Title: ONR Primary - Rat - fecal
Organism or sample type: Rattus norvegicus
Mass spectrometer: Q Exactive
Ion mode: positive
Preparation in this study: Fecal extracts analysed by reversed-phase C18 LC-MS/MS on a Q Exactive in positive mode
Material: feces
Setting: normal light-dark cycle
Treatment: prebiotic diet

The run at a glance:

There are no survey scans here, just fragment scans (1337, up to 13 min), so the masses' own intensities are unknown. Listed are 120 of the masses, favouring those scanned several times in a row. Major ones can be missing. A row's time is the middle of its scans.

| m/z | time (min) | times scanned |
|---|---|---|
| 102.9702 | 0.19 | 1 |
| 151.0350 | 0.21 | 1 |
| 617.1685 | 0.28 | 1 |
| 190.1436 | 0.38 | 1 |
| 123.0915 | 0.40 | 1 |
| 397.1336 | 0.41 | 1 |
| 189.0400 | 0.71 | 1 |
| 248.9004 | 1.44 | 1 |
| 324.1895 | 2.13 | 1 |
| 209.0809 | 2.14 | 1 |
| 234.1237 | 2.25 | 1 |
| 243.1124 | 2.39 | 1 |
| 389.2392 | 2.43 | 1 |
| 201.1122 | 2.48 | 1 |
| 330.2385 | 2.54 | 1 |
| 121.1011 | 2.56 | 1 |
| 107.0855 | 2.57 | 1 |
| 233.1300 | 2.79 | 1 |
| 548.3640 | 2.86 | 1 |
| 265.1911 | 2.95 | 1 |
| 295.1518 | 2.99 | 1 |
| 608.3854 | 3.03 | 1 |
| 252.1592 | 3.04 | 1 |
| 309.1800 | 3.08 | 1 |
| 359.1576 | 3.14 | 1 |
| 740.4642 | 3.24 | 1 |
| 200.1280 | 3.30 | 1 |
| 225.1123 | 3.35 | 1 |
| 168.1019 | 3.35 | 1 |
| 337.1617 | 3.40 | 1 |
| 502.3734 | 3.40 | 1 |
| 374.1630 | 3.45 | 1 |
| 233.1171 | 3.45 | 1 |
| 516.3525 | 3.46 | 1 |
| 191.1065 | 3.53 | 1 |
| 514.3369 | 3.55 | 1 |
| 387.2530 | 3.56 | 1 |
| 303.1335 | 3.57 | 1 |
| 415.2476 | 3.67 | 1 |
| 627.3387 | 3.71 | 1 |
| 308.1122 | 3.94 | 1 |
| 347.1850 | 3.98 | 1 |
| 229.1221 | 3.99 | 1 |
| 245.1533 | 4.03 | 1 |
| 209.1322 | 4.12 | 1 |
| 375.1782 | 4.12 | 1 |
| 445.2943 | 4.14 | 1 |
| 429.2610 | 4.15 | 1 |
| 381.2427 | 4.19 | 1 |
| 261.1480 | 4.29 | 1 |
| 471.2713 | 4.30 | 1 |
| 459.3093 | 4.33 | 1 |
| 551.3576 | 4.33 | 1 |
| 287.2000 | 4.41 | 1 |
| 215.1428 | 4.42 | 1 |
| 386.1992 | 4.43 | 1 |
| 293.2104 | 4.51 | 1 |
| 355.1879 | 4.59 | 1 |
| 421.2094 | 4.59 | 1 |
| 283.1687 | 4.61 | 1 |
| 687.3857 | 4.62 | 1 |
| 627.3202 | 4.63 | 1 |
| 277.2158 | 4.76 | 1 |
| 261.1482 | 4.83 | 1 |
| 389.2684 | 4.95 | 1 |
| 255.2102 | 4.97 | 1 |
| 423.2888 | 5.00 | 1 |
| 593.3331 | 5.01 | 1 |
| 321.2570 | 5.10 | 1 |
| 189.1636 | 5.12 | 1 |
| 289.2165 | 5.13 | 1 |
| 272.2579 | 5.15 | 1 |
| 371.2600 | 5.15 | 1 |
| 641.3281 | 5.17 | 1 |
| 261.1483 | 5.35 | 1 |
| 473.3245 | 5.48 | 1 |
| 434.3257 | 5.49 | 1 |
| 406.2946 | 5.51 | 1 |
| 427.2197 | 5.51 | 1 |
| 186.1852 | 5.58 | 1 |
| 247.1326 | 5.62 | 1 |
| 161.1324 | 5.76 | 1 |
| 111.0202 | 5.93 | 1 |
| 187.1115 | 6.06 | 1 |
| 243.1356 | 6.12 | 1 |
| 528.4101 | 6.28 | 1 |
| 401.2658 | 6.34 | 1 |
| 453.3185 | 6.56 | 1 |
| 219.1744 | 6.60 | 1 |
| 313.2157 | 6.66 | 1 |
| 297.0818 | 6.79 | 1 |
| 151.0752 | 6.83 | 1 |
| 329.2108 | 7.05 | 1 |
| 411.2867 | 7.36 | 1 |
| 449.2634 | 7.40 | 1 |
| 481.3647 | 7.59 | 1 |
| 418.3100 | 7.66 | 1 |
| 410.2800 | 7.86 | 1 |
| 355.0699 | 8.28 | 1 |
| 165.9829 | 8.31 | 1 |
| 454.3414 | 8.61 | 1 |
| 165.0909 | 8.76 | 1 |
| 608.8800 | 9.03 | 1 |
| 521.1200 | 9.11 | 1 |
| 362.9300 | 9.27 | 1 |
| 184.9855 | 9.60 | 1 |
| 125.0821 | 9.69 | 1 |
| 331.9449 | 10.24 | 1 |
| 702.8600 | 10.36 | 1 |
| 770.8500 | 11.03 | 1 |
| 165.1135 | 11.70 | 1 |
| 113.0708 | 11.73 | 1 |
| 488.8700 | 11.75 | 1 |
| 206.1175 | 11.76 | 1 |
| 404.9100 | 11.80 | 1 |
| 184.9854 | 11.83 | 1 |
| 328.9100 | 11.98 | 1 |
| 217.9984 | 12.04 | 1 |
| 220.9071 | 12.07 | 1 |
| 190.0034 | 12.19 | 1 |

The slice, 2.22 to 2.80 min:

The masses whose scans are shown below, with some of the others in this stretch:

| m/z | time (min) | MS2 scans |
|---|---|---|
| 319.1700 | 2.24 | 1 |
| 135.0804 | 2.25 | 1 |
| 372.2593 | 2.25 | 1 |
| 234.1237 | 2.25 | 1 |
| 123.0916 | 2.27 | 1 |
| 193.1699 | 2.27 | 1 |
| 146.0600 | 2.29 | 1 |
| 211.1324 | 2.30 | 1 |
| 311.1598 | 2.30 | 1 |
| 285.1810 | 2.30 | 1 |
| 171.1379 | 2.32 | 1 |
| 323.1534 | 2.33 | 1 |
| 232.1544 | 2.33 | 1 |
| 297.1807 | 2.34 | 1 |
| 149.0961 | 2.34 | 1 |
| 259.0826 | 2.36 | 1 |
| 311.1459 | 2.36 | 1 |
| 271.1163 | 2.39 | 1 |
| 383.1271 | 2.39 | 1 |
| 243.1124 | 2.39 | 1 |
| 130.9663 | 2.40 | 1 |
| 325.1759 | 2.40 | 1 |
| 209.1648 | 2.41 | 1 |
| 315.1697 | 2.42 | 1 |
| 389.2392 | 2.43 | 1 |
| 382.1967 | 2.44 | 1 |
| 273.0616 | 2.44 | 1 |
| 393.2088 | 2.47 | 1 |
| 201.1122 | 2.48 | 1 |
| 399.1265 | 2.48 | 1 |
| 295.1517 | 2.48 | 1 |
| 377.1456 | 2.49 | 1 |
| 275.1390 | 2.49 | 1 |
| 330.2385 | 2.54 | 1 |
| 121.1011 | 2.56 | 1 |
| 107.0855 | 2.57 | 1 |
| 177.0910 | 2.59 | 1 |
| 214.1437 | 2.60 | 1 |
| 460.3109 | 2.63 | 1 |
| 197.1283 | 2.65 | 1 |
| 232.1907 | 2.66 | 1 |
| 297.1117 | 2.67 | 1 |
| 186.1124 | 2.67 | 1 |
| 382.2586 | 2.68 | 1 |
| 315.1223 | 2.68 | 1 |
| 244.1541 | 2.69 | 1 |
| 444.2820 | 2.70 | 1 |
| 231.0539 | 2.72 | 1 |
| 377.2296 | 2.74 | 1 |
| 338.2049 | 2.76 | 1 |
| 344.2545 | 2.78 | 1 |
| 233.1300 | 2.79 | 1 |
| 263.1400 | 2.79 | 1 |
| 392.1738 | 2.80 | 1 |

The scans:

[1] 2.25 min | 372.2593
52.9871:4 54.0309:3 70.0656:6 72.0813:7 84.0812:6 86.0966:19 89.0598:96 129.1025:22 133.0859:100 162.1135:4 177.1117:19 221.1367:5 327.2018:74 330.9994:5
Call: C16H38NO8+; most likely C16H34O8 as [M+NH4]+. No structure assigned. Likely class: Organooxygen compounds.
Peak formulas, by exact mass: m/z 89.0598 C4H9O2+; m/z 133.0859 C6H13O3+; m/z 162.1135 C7H16NO3+; m/z 177.1117 C8H17O4+; m/z 327.2018 C14H31O8+ (loss of C2H7N)

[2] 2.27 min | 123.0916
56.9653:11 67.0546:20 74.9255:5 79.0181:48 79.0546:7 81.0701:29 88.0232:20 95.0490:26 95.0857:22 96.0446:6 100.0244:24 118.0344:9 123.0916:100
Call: Tentative composition C7H11N2+. A better scan would help confirm this.

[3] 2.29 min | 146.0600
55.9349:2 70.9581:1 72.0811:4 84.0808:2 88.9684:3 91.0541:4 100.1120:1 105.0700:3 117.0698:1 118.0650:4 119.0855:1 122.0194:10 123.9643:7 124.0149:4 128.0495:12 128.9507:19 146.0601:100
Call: The ion is C9H8NO+.

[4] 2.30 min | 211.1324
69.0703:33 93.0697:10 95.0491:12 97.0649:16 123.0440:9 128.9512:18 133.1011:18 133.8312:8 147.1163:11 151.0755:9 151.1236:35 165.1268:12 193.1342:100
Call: Tentative composition C12H19O3+. A better scan would help confirm this.

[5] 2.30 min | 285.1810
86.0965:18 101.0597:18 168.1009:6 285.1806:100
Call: Tentative composition C14H25N2O4+. The call may need more than this one scan.
Peak formulas, by exact mass: m/z 86.0965 C5H12N+; m/z 101.0597 C5H9O2+; m/z 285.1806 C14H25N2O4+ (precursor)

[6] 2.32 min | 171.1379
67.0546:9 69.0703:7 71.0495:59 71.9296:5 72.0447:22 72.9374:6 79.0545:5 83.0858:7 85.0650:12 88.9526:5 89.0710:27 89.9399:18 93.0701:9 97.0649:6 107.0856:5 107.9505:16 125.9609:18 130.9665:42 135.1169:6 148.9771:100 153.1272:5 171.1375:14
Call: The ion is C10H19O2+. Some main peaks are unassigned, so the spectrum may be mixed.

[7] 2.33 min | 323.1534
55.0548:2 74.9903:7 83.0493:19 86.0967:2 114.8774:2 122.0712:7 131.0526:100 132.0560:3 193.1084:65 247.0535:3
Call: Candidate ion formulas, none certain: C15H23N4O2S+, score 0.71. Top candidate: [M+H]+ of C15H22N4O2S. Under C15H23N4O2S+: peaks explained: 193.1084 C9H13N4O+, 131.0526 C6H11OS+, 122.0712 C6H8N3+, 83.0493 C5H7O+, 74.9903 C2H3OS+.

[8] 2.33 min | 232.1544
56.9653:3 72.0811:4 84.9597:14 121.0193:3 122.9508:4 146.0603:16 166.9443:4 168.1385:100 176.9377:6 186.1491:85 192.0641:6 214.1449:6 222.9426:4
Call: The ion is C11H22NO4+.
Peak formulas, by exact mass: m/z 72.0811 C4H10N+; m/z 168.1385 C10H18NO+ (loss of CH2O2 + H2O); m/z 186.1491 C10H20NO2+ (loss of CH2O2); m/z 214.1449 C11H20NO3+ (loss of H2O)

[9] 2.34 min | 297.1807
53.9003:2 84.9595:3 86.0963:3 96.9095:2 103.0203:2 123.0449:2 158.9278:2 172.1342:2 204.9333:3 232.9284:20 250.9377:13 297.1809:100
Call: Likely inorganic or metal-containing ion.

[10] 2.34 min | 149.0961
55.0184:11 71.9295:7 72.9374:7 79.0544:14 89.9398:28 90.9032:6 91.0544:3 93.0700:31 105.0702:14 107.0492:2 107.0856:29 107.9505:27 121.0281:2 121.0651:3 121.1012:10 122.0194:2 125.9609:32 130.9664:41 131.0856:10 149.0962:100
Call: The ion is C10H13O+.

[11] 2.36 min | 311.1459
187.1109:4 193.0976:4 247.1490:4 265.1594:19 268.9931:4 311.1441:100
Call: Candidate ion formulas, none certain: C20H23OS+, score 0.14.

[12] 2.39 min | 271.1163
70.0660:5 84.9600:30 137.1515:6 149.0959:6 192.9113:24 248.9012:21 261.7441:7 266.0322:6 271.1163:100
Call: Likely inorganic or metal-containing ion.

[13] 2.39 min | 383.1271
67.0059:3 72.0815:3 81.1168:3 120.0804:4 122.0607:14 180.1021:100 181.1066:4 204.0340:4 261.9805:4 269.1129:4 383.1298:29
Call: Low-mass fragments fit 122.0607 C7H8NO+. Candidate ion formulas, none certain: C17H23N2O6S+, score 0.47.

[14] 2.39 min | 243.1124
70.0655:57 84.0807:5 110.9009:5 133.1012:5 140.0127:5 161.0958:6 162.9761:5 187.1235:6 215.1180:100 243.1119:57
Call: The ion is C14H15N2O2+.
Peak formulas, by exact mass: m/z 70.0655 C4H8N+; m/z 84.0807 C5H10N+; m/z 133.1012 C10H13+; m/z 161.0958 C11H13O+ (loss of C3H2N2O); m/z 187.1235 C12H15N2+ (loss of C2O2); m/z 215.1180 C13H15N2O+ (loss of CO); m/z 243.1119 C14H15N2O2+ (precursor)

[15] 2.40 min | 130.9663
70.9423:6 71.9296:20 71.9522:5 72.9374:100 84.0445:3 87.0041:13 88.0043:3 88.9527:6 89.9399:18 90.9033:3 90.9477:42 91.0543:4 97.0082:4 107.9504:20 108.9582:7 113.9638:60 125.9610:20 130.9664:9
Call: Likely inorganic or metal-containing ion.

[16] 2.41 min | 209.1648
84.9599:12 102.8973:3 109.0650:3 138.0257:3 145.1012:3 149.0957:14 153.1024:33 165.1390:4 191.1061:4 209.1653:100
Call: C12H21N2O+; most likely C12H20N2O as [M+H]+. No structure assigned.
Peak formulas, by exact mass: m/z 109.0650 C7H9O+; m/z 145.1012 C11H13+; m/z 149.0957 C10H13O+ (loss of C2H8N2); m/z 153.1024 C8H13N2O+ (loss of C4H8); m/z 165.1390 C10H17N2+ (loss of C2H4O); m/z 209.1653 C12H21N2O+ (precursor)

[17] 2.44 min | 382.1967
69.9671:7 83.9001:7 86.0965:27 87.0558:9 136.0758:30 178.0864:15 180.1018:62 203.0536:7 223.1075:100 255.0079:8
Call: [M+H]+ of C18H27N3O6; a weak lead is Ser-Tyr-Ile, CCC(C)C(NC(=O)C(Cc1ccc(O)cc1)NC(=O)C(N)CO)C(=O)O or something close to it.
Ranked candidates for C18H27N3O6 [M+H]+: Ser-Tyr-Leu, CC(C)CC(NC(=O)C(Cc1ccc(O)cc1)NC(=O)C(N)CO)C(=O)O: 0.07; Ser-Tyr-Ile, CCC(C)C(NC(=O)C(Cc1ccc(O)cc1)NC(=O)C(N)CO)C(=O)O: 0.07; Tyr-Ser-Leu, CC(C)CC(NC(=O)C(CO)NC(=O)C(N)Cc1ccc(O)cc1)C(=O)O: 0.03; not listed: 0.83
Peak formulas, by exact mass: m/z 86.0965 C5H12N+; m/z 87.0558 C3H7N2O+; m/z 136.0758 C8H10NO+; m/z 178.0864 C10H12NO2+; m/z 180.1018 C10H14NO2+; m/z 223.1075 C11H15N2O3+

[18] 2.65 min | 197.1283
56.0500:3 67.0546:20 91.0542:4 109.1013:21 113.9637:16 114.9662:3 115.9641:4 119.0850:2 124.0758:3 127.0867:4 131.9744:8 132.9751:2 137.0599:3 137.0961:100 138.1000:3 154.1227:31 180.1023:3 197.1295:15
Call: The ion is C10H17N2O2+.
Peak formulas, by exact mass: m/z 67.0546 C5H7+; m/z 91.0542 C7H7+; m/z 109.1013 C8H13+ (loss of C2H4N2O2); m/z 137.0961 C9H13O+ (loss of CH4N2O); m/z 154.1227 C9H16NO+ (loss of HNCO); m/z 197.1295 C10H17N2O2+ (precursor)

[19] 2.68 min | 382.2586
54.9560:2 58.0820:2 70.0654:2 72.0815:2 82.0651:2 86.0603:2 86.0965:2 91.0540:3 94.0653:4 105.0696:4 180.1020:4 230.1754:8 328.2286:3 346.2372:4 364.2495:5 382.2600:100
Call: C21H36NO5+; most likely C21H35NO5 as [M+H]+. No structure assigned.
Peak formulas, by exact mass: m/z 70.0654 C4H8N+; m/z 72.0815 C4H10N+; m/z 82.0651 C5H8N+; m/z 86.0603 C4H8NO+; m/z 86.0965 C5H12N+; m/z 91.0540 C7H7+; m/z 94.0653 C6H8N+; m/z 105.0696 C8H9+; m/z 180.1020 C10H14NO2+; m/z 230.1754 C12H24NO3+; m/z 328.2286 C21H30NO2+ (loss of 3 H2O); m/z 346.2372 C21H32NO3+ (loss of 2 H2O); m/z 364.2495 C21H34NO4+ (loss of H2O); m/z 382.2600 C21H36NO5+ (precursor)

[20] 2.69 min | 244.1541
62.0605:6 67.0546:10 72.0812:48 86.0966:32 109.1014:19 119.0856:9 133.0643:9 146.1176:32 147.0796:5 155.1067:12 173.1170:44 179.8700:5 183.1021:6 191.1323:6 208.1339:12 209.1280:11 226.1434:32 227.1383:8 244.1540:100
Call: The ion is C12H22NO4+.
Peak formulas, by exact mass: m/z 62.0605 C2H8NO+; m/z 67.0546 C5H7+; m/z 72.0812 C4H10N+; m/z 86.0966 C5H12N+; m/z 109.1014 C8H13+; m/z 119.0856 C9H11+; m/z 133.0643 C9H9O+; m/z 146.1176 C7H16NO2+ (loss of C5H6O2); m/z 147.0796 C10H11O+; m/z 155.1067 C9H15O2+ (loss of C3H7NO2); m/z 173.1170 C9H17O3+ (loss of C3H5NO); m/z 183.1021 C10H15O3+ (loss of C2H7NO); m/z 208.1339 C12H18NO2+ (loss of 2 H2O); m/z 226.1434 C12H20NO3+ (loss of H2O); m/z 244.1540 C12H22NO4+ (precursor)

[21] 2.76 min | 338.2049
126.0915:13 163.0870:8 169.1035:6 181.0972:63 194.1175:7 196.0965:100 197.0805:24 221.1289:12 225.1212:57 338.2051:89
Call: C15H29N3NaO4+; most likely C15H29N3O4 as [M+Na]+. No structure assigned.
Peak formulas, by exact mass: m/z 126.0915 C7H12NO+; m/z 163.0870 C9H11N2O+; m/z 181.0972 C9H13N2O2+; m/z 194.1175 C11H16NO2+; m/z 196.0965 C10H14NO3+; m/z 197.0805 C10H13O4+; m/z 221.1289 C12H17N2O2+; m/z 225.1212 C9H18N2NaO3+; m/z 338.2051 C15H29N3NaO4+ (precursor)

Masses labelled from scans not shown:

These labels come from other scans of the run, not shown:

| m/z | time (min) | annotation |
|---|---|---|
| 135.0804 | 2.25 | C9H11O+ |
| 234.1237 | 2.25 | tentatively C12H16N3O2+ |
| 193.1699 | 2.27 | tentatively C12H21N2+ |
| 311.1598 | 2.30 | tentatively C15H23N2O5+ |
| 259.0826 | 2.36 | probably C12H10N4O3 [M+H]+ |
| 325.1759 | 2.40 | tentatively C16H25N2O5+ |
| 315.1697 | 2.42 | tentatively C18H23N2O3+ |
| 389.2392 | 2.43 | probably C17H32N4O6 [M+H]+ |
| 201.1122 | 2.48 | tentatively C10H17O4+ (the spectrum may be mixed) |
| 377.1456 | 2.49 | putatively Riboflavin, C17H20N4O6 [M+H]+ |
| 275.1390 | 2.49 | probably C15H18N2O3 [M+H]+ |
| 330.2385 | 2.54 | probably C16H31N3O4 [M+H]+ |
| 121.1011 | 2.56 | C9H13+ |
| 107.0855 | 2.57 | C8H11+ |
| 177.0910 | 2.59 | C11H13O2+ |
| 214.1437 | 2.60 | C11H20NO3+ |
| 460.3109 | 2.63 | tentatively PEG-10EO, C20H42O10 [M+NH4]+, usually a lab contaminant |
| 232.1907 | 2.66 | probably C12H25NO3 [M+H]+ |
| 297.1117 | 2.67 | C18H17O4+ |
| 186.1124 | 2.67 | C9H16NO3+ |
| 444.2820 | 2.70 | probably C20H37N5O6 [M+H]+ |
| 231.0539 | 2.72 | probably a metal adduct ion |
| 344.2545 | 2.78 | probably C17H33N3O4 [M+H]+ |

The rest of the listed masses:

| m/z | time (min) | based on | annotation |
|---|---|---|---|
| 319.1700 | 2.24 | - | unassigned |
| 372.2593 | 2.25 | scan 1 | probably C16H34O8 [M+NH4]+, in a PEG-type series, so probably a contaminant |
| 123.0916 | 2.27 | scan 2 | tentatively C7H11N2+ |
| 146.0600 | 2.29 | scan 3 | probably C9H8NO+ |
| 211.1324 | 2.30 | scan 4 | tentatively C12H19O3+ |
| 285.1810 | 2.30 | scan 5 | tentatively C14H25N2O4+ |
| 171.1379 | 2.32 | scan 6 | probably C10H19O2+ (the spectrum may be mixed) |
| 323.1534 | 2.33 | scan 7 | unassigned |
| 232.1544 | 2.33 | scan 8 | C11H22NO4+ |
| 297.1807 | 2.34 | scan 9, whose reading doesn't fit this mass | unassigned |
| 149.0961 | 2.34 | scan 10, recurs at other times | probably C10H13O+ (perhaps background, or a peak's tail) |
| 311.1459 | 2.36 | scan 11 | unassigned |
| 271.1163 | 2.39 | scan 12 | probably an inorganic or metal-containing ion |
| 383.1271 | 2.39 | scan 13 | unassigned |
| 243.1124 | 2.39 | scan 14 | C14H15N2O2+ |
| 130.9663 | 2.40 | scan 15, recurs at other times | probably an inorganic or metal-containing ion (perhaps background, or a peak's tail) |
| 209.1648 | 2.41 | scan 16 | probably C12H20N2O [M+H]+ |
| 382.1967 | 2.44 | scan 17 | tentatively Ser-Tyr-Ile or an isomer, C18H27N3O6 [M+H]+ |
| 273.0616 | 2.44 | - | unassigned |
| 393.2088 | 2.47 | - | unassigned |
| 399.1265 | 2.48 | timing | probably [M+Na]+ of the molecule that gives 377.1456 (putatively Riboflavin) |
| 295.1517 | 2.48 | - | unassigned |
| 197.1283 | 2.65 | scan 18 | C10H17N2O2+ |
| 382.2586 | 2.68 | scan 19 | probably C21H35NO5 [M+H]+ |
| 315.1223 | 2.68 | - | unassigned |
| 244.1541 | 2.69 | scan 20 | C12H22NO4+ |
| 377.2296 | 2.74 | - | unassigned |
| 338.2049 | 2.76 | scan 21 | probably C15H29N3O4 [M+Na]+ |
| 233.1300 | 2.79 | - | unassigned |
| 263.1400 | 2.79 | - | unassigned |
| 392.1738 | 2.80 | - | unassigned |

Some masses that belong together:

- At 2.49 min, 2 masses probably come from one molecule, putatively Riboflavin (C17H20N4O6): 377.1456 [M+H]+ and 399.1265 [M+Na]+.